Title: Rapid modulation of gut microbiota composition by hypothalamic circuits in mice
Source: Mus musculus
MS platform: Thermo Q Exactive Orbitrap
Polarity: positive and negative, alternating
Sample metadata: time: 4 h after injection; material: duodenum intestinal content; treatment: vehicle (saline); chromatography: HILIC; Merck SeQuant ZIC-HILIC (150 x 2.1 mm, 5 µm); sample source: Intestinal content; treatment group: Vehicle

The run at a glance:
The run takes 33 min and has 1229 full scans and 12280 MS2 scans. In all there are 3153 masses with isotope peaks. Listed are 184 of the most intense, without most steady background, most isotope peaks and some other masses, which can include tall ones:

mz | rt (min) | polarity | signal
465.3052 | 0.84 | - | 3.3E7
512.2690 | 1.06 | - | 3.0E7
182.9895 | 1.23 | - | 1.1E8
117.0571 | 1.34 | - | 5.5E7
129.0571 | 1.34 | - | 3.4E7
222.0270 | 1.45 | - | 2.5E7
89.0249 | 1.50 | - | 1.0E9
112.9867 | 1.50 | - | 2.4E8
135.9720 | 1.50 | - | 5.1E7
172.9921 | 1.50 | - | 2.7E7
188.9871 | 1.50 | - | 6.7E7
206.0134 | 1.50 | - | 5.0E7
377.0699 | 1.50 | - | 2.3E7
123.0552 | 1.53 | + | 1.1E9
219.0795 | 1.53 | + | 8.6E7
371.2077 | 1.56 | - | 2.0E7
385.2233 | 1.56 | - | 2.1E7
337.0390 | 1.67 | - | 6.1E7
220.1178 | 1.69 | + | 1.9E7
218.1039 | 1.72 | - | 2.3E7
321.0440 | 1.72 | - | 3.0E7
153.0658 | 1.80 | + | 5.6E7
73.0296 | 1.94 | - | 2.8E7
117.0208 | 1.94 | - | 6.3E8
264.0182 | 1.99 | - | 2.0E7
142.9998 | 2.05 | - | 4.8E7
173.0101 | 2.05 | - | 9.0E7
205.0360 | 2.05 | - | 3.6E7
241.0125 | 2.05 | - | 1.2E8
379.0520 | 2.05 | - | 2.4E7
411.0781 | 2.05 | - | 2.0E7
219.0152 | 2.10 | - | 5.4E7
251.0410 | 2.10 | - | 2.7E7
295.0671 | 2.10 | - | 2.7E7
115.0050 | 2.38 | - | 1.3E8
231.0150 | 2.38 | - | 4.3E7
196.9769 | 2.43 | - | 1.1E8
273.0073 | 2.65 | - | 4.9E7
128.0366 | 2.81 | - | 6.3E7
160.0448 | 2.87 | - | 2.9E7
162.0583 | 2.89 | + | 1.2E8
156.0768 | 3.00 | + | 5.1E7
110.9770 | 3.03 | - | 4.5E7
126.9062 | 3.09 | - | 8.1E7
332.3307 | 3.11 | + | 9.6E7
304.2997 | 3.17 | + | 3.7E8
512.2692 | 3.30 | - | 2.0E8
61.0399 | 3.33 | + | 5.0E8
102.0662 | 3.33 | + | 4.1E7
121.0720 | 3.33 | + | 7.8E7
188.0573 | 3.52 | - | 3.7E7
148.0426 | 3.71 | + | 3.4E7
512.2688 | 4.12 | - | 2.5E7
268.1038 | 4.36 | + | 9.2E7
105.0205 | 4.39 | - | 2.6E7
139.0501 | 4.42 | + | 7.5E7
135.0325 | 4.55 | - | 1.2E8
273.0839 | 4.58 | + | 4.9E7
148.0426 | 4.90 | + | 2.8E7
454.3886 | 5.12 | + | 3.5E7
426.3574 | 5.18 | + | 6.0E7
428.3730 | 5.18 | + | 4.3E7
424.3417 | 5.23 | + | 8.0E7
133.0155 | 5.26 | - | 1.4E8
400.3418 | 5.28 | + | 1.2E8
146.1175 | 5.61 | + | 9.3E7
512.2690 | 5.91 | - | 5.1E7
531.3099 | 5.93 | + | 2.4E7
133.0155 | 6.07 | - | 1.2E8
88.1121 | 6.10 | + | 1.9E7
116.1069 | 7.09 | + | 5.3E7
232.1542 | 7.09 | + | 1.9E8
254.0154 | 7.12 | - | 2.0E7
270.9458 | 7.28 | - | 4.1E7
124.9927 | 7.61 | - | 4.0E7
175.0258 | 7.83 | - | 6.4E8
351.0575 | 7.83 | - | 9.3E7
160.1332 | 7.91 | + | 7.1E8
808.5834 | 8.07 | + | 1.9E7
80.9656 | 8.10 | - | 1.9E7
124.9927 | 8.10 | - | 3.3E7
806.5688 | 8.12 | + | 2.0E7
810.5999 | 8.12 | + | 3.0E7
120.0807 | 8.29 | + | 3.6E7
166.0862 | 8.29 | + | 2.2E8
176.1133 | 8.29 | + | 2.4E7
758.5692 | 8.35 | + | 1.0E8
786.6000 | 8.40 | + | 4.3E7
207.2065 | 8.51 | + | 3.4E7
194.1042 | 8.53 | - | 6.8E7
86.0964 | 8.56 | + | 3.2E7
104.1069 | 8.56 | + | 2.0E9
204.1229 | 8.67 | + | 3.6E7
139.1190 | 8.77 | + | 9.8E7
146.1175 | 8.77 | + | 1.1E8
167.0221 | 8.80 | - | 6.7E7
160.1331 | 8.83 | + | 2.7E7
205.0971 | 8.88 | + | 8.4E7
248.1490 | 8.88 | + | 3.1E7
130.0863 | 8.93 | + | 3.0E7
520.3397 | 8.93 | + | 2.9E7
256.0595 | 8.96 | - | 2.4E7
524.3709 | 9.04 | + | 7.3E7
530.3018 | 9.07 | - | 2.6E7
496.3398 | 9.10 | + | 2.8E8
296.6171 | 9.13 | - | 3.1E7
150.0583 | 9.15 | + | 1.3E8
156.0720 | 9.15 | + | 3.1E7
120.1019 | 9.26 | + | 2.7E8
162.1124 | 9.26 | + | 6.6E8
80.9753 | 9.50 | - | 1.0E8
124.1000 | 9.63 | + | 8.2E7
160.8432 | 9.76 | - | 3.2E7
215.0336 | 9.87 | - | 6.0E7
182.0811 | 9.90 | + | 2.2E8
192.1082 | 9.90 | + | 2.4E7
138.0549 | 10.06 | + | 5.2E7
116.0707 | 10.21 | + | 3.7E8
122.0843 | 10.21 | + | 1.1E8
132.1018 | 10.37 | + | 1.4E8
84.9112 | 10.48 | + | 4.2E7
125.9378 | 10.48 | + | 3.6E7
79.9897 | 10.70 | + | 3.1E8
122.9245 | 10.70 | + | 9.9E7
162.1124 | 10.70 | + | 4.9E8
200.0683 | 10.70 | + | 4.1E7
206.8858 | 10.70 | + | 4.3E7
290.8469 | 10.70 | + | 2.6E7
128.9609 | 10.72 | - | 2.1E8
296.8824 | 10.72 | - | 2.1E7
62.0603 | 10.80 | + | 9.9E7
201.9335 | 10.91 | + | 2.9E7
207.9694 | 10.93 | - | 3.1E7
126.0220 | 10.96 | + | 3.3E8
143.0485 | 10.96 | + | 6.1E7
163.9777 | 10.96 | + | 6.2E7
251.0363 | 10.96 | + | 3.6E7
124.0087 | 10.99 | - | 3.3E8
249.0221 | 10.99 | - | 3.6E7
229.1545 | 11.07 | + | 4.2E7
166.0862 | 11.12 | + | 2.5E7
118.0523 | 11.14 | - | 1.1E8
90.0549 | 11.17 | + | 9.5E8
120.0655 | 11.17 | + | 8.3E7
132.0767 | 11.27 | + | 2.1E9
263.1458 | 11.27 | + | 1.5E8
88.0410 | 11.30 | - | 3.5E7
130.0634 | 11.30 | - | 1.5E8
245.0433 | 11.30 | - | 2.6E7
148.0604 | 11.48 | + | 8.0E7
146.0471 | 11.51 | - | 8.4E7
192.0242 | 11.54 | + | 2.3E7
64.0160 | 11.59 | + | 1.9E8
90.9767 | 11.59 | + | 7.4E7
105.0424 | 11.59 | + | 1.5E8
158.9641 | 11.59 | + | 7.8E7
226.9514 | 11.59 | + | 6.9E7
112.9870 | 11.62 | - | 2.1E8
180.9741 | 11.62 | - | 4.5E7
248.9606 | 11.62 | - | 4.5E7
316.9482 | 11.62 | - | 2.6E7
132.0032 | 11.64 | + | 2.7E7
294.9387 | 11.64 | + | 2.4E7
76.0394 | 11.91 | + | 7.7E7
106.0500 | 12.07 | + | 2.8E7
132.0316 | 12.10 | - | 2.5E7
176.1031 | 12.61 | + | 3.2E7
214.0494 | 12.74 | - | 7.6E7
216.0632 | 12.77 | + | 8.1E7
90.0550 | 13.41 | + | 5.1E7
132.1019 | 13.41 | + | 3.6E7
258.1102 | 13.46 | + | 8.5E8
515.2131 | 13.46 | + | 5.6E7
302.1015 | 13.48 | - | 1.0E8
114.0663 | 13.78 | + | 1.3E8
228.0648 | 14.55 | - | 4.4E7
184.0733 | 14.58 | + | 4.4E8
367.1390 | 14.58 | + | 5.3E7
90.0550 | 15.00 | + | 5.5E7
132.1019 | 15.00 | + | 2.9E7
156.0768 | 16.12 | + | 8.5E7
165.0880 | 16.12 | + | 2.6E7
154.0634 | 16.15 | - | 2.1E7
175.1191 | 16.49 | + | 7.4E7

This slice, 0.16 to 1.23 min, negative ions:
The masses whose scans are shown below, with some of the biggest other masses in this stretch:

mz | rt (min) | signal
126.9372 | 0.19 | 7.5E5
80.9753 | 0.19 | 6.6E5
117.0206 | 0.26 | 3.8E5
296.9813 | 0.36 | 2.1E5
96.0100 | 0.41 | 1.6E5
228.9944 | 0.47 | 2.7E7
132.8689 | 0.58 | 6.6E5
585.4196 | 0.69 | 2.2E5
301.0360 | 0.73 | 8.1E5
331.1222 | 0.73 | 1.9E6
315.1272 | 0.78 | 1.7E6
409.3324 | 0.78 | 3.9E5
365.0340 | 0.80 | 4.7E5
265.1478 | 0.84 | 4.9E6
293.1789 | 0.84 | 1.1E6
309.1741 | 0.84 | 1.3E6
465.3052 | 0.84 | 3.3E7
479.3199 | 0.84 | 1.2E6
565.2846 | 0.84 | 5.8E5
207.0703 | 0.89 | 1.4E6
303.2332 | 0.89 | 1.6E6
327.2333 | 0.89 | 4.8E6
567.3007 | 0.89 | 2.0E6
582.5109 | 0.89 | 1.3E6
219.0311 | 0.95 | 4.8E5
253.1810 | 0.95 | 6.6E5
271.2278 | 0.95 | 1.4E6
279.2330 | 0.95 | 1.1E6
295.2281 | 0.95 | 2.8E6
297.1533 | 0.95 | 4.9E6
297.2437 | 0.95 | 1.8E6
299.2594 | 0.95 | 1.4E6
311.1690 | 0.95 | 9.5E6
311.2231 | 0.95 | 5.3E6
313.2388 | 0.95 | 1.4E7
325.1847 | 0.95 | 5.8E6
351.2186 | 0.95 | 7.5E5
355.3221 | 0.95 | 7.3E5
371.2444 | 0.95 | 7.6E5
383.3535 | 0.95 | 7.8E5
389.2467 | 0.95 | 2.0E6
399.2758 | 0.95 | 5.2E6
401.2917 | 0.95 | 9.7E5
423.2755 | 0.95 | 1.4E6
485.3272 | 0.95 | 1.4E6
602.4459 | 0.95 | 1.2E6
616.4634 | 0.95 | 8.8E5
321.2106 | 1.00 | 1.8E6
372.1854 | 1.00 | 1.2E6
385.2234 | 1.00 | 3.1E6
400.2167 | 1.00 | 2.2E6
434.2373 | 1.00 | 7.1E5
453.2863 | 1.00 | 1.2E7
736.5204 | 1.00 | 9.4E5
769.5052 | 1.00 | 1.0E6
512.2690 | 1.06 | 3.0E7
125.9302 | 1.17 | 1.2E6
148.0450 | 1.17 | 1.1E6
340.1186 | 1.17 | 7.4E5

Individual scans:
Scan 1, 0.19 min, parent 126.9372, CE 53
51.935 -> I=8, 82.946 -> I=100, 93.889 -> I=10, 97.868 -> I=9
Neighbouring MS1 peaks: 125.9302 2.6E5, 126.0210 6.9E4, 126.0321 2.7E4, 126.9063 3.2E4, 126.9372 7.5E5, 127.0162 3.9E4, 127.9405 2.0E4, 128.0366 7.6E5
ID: Likely inorganic or metal-containing ion.

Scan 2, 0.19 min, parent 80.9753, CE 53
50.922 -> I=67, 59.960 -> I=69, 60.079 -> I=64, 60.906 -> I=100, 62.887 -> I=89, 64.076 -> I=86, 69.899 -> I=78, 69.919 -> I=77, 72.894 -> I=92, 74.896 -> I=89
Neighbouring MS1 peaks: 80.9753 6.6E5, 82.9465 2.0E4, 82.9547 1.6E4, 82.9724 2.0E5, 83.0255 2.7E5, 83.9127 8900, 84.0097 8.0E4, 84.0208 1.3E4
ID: Likely inorganic or metal-containing ion.

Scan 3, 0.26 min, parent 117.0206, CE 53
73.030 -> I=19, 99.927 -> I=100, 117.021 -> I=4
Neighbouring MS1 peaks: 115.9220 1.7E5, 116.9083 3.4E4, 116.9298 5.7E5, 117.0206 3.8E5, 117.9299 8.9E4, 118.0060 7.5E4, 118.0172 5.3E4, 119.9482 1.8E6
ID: Likely inorganic or metal-containing ion. This scan alone may not settle the call. The spectrum may be mixed.

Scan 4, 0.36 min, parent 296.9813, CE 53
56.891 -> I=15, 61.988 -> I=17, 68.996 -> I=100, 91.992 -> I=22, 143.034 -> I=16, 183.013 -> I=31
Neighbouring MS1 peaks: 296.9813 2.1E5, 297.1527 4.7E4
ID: Tentative composition C5H4F6NaO6-. Another ion of the same compound would help confirm this.

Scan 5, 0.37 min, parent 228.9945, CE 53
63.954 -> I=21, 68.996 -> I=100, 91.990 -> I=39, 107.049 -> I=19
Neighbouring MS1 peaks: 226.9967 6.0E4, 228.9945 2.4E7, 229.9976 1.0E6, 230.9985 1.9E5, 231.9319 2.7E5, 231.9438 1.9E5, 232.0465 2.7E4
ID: Composition C4H3F6O4-; not identified further. Class: Organooxygen compounds. This scan alone may not settle the call.
Assigned peaks:
m/z 68.996 CF3-

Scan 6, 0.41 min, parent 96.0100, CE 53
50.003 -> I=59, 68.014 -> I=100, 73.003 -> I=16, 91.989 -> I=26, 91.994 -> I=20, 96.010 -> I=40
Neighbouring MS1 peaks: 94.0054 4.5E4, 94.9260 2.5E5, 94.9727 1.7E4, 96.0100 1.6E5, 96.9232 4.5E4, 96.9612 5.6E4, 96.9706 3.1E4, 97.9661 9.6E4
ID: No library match. No formula scored well. Precursor loses CO to 68.014, CH2O2 to 50.003. Fragments with one fitting formula: 68.014 C3H2NO-.

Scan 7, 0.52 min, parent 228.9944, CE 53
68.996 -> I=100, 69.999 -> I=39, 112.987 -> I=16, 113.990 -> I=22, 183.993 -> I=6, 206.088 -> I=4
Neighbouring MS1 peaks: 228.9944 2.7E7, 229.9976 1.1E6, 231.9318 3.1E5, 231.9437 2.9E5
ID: Composition C4H3F6O4-; not identified further. Class: Organooxygen compounds. This scan alone may not settle the call.
Assigned peaks:
m/z 68.996 CF3-

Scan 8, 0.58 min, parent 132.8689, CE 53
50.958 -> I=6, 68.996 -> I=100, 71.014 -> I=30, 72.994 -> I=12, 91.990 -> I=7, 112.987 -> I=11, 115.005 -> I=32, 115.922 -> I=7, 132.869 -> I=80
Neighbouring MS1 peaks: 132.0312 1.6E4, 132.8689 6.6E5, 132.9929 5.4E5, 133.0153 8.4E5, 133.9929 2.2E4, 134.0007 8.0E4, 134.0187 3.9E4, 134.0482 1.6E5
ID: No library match. No formula scored well. The spectrum may be mixed.

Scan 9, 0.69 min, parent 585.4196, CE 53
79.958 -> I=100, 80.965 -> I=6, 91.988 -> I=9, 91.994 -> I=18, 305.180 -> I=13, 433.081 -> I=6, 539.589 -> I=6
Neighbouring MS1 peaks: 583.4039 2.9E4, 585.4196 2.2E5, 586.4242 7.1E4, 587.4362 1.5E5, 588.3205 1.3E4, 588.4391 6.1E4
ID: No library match. Tentative formulas, best first: C33H61O6S-, score 0.08.

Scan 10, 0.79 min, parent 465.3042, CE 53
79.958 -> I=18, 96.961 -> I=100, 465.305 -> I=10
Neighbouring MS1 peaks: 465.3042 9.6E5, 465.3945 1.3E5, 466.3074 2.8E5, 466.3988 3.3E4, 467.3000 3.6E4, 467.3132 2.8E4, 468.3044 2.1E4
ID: Likely cholesterol sulfate, CC(C)CCCC(C)C1CCC2C3CC=C4CC(OS(=O)(=O)O)CCC4(C)C3CCC12C or a close isomer (C27H46O4S, [M-H]-). Class: Steroids and steroid derivatives.
Chance of each structure for C27H46O4S [M-H]-:
cholesterol sulfate, CC(C)CCCC(C)C1CCC2C3CC=C4CC(OS(=O)(=O)O)CCC4(C)C3CCC12C (41%)
5a-cholest-7-en-3b-ol sulfate, CC(C)CCCC(C)C1CCC2C3=CCC4CC(OS(=O)(=O)O)CCC4(C)C3CCC21C (16%)
not listed (43%)
Assigned peaks:
m/z 465.305 precursor
m/z 96.961 HO4S-

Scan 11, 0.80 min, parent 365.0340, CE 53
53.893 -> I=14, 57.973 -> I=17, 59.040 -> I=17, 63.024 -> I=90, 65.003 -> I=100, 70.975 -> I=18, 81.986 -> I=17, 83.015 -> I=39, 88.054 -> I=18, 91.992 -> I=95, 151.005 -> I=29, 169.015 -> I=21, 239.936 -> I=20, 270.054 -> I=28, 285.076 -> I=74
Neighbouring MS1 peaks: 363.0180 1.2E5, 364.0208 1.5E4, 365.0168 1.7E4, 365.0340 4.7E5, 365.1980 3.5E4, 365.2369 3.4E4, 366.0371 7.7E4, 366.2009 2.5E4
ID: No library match. No formula scored well. Precursor loses SO3 to 285.076. Fragments with one fitting formula: 63.024 C5H3-.

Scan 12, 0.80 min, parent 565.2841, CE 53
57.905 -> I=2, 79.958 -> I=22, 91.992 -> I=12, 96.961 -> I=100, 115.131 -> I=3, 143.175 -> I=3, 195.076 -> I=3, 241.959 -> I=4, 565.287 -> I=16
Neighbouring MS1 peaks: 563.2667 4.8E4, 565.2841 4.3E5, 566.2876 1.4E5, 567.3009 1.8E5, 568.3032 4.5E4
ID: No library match. Tentative formulas, best first: C30H47O6P2-, score 0.16.

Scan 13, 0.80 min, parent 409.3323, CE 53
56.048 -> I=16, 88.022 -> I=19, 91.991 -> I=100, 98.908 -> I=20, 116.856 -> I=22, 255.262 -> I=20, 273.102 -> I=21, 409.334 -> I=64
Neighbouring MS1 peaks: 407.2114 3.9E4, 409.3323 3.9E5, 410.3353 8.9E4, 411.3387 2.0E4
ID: Tentative composition C25H45O4-. This scan alone may not settle the call.

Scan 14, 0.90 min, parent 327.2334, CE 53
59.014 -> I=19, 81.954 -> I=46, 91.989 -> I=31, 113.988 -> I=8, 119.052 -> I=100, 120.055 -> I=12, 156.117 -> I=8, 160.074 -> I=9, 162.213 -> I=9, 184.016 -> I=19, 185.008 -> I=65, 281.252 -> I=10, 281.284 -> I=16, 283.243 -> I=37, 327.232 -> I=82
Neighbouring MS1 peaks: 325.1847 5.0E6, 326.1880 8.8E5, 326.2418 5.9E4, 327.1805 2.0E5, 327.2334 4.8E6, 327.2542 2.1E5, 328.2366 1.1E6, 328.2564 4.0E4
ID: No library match. No formula scored well. Precursor loses CO2 to 283.243. Fragments with one fitting formula: 59.014 C2H3O2-.

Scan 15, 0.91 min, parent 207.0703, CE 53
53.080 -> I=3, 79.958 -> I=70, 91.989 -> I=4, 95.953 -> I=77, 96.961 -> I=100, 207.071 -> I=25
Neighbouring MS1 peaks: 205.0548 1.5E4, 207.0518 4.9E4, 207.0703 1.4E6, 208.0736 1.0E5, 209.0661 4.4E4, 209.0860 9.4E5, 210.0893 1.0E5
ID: Likely inorganic or metal-containing ion.

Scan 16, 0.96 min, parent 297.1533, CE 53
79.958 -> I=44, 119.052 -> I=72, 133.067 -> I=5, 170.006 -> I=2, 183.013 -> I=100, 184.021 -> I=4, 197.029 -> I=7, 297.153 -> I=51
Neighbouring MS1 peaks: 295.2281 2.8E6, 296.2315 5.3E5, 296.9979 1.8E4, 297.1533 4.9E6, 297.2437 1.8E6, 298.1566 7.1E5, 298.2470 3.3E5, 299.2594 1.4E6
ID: [M-H]- of C16H26O3S; a weak lead is 4-decan-3-ylbenzenesulfonic acid, CCCCCCCC(CC)c1ccc(S(=O)(=O)O)cc1 or something close to it. Class: Benzene and substituted derivatives.
Chance of each structure for C16H26O3S [M-H]-:
4-decan-3-ylbenzenesulfonic acid, CCCCCCCC(CC)c1ccc(S(=O)(=O)O)cc1 (26%)
4-decan-5-ylbenzenesulfonic acid, CCCCCC(CCCC)c1ccc(S(=O)(=O)O)cc1 (13%)
C10-LAS, CCCCCCC(CCC)c1ccc(S(=O)(=O)O)cc1 (10%)
4-decan-2-ylbenzenesulfonic acid, CCCCCCCCC(C)c1ccc(S(=O)(=O)O)cc1 (9%)
not listed (42%)
Assigned peaks:
m/z 297.153 precursor
m/z 197.029 C9H9O3S-
m/z 183.013 C8H7O3S-

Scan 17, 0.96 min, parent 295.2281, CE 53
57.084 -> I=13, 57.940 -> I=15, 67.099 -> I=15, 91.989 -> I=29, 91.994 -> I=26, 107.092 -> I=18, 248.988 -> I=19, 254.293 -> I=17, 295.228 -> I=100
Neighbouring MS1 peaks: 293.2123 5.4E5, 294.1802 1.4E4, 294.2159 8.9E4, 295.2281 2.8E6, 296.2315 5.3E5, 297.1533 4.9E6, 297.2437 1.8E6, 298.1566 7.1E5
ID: Tentative composition C18H31O3-. This scan alone may not settle the call.

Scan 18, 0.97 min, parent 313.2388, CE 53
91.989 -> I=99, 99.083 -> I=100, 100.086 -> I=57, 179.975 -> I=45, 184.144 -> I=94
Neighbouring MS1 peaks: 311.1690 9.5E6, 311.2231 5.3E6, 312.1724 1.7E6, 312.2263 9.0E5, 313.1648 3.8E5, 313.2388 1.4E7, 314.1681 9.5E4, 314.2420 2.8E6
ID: Tentative composition C18H33O4-. This scan alone may not settle the call. Much of the strong signal is not assigned to this ion.

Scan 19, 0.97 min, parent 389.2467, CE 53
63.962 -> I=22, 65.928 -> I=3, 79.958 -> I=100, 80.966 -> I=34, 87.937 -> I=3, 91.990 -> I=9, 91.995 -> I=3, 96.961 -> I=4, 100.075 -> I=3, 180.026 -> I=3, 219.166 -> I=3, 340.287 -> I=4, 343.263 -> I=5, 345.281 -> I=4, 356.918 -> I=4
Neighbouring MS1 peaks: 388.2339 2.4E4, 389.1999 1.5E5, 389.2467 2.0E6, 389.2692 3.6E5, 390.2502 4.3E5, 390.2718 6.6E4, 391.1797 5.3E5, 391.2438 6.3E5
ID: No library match. Tentative formulas, best first: C19H37N2O4S-, score 0.22.

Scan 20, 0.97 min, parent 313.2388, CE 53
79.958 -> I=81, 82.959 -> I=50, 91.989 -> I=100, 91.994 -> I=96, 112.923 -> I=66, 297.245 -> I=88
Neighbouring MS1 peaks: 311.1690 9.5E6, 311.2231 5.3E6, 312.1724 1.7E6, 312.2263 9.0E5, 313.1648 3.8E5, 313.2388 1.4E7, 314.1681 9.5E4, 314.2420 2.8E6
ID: Tentative composition C18H33O4-. Much of the strong signal is not assigned to this ion.

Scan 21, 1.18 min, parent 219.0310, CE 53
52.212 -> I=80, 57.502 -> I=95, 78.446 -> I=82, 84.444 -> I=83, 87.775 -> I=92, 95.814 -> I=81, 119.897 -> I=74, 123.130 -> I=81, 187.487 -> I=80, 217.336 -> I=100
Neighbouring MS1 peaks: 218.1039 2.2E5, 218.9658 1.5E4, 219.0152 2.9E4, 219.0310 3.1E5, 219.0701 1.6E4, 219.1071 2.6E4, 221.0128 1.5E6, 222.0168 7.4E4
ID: Likely inorganic or metal-containing ion. This scan alone may not settle the call.

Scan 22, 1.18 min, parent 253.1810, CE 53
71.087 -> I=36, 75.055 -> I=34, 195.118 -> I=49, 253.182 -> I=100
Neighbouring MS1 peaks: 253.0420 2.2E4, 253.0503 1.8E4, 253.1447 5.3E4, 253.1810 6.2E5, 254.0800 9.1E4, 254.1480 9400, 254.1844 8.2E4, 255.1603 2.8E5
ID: Tentative composition C15H25O3-.

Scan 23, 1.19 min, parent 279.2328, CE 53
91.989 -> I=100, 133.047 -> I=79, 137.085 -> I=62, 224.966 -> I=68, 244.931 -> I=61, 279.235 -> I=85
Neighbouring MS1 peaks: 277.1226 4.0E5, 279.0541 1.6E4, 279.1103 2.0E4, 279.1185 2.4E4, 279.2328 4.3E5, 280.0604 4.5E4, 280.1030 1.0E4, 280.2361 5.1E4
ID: Tentative composition C18H31O2-. Another ion of the same compound would help confirm this. Much of the strong signal is not assigned to this ion.

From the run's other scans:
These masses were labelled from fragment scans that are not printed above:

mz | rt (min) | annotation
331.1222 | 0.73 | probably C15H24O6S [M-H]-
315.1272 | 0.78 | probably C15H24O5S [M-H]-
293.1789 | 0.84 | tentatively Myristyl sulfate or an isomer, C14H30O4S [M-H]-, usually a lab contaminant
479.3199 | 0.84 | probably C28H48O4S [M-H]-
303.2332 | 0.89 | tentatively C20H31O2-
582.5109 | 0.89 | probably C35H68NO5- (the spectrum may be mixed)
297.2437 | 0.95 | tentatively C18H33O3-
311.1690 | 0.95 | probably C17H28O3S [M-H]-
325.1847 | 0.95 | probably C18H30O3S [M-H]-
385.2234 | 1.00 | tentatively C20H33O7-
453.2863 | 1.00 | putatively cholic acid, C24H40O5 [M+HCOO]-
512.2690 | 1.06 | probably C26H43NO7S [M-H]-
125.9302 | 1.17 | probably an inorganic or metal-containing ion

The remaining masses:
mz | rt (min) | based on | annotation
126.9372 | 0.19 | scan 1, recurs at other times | probably an inorganic or metal-containing ion (perhaps background, or a peak's tail)
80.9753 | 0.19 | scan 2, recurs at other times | probably an inorganic or metal-containing ion (perhaps background, or a peak's tail)
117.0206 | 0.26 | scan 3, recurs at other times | probably an inorganic or metal-containing ion (perhaps background, or a peak's tail)
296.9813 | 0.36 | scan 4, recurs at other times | tentatively C5H4F6NaO6- (perhaps background, or a peak's tail)
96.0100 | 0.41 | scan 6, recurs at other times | not assigned (perhaps background, or a peak's tail)
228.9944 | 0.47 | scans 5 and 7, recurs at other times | probably C4H3F6O4- (perhaps background, or a peak's tail)
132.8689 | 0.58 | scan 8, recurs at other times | not assigned (perhaps background, or a peak's tail)
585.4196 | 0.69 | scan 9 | not assigned
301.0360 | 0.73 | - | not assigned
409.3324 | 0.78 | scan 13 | tentatively C25H45O4-
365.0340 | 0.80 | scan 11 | not assigned
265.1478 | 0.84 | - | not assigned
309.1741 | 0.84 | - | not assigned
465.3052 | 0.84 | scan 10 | likely cholesterol sulfate or an isomer, C27H46O4S [M-H]-
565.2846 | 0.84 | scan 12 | not assigned
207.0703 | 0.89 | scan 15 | probably an inorganic or metal-containing ion
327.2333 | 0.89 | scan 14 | not assigned
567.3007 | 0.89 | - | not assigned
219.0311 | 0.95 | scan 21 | probably an inorganic or metal-containing ion
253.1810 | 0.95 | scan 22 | tentatively C15H25O3-
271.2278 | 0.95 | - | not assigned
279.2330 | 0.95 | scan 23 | tentatively C18H31O2- (the spectrum may be mixed)
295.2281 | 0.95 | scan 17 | tentatively C18H31O3-
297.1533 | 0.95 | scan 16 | tentatively 4-decan-3-ylbenzenesulfonic acid or an isomer, C16H26O3S [M-H]-, usually a lab contaminant
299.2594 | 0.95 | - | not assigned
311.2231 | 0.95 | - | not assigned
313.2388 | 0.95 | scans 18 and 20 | tentatively C18H33O4- (the spectrum may be mixed)
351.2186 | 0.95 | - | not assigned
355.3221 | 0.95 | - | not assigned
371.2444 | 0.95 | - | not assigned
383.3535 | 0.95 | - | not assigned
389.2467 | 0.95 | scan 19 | not assigned
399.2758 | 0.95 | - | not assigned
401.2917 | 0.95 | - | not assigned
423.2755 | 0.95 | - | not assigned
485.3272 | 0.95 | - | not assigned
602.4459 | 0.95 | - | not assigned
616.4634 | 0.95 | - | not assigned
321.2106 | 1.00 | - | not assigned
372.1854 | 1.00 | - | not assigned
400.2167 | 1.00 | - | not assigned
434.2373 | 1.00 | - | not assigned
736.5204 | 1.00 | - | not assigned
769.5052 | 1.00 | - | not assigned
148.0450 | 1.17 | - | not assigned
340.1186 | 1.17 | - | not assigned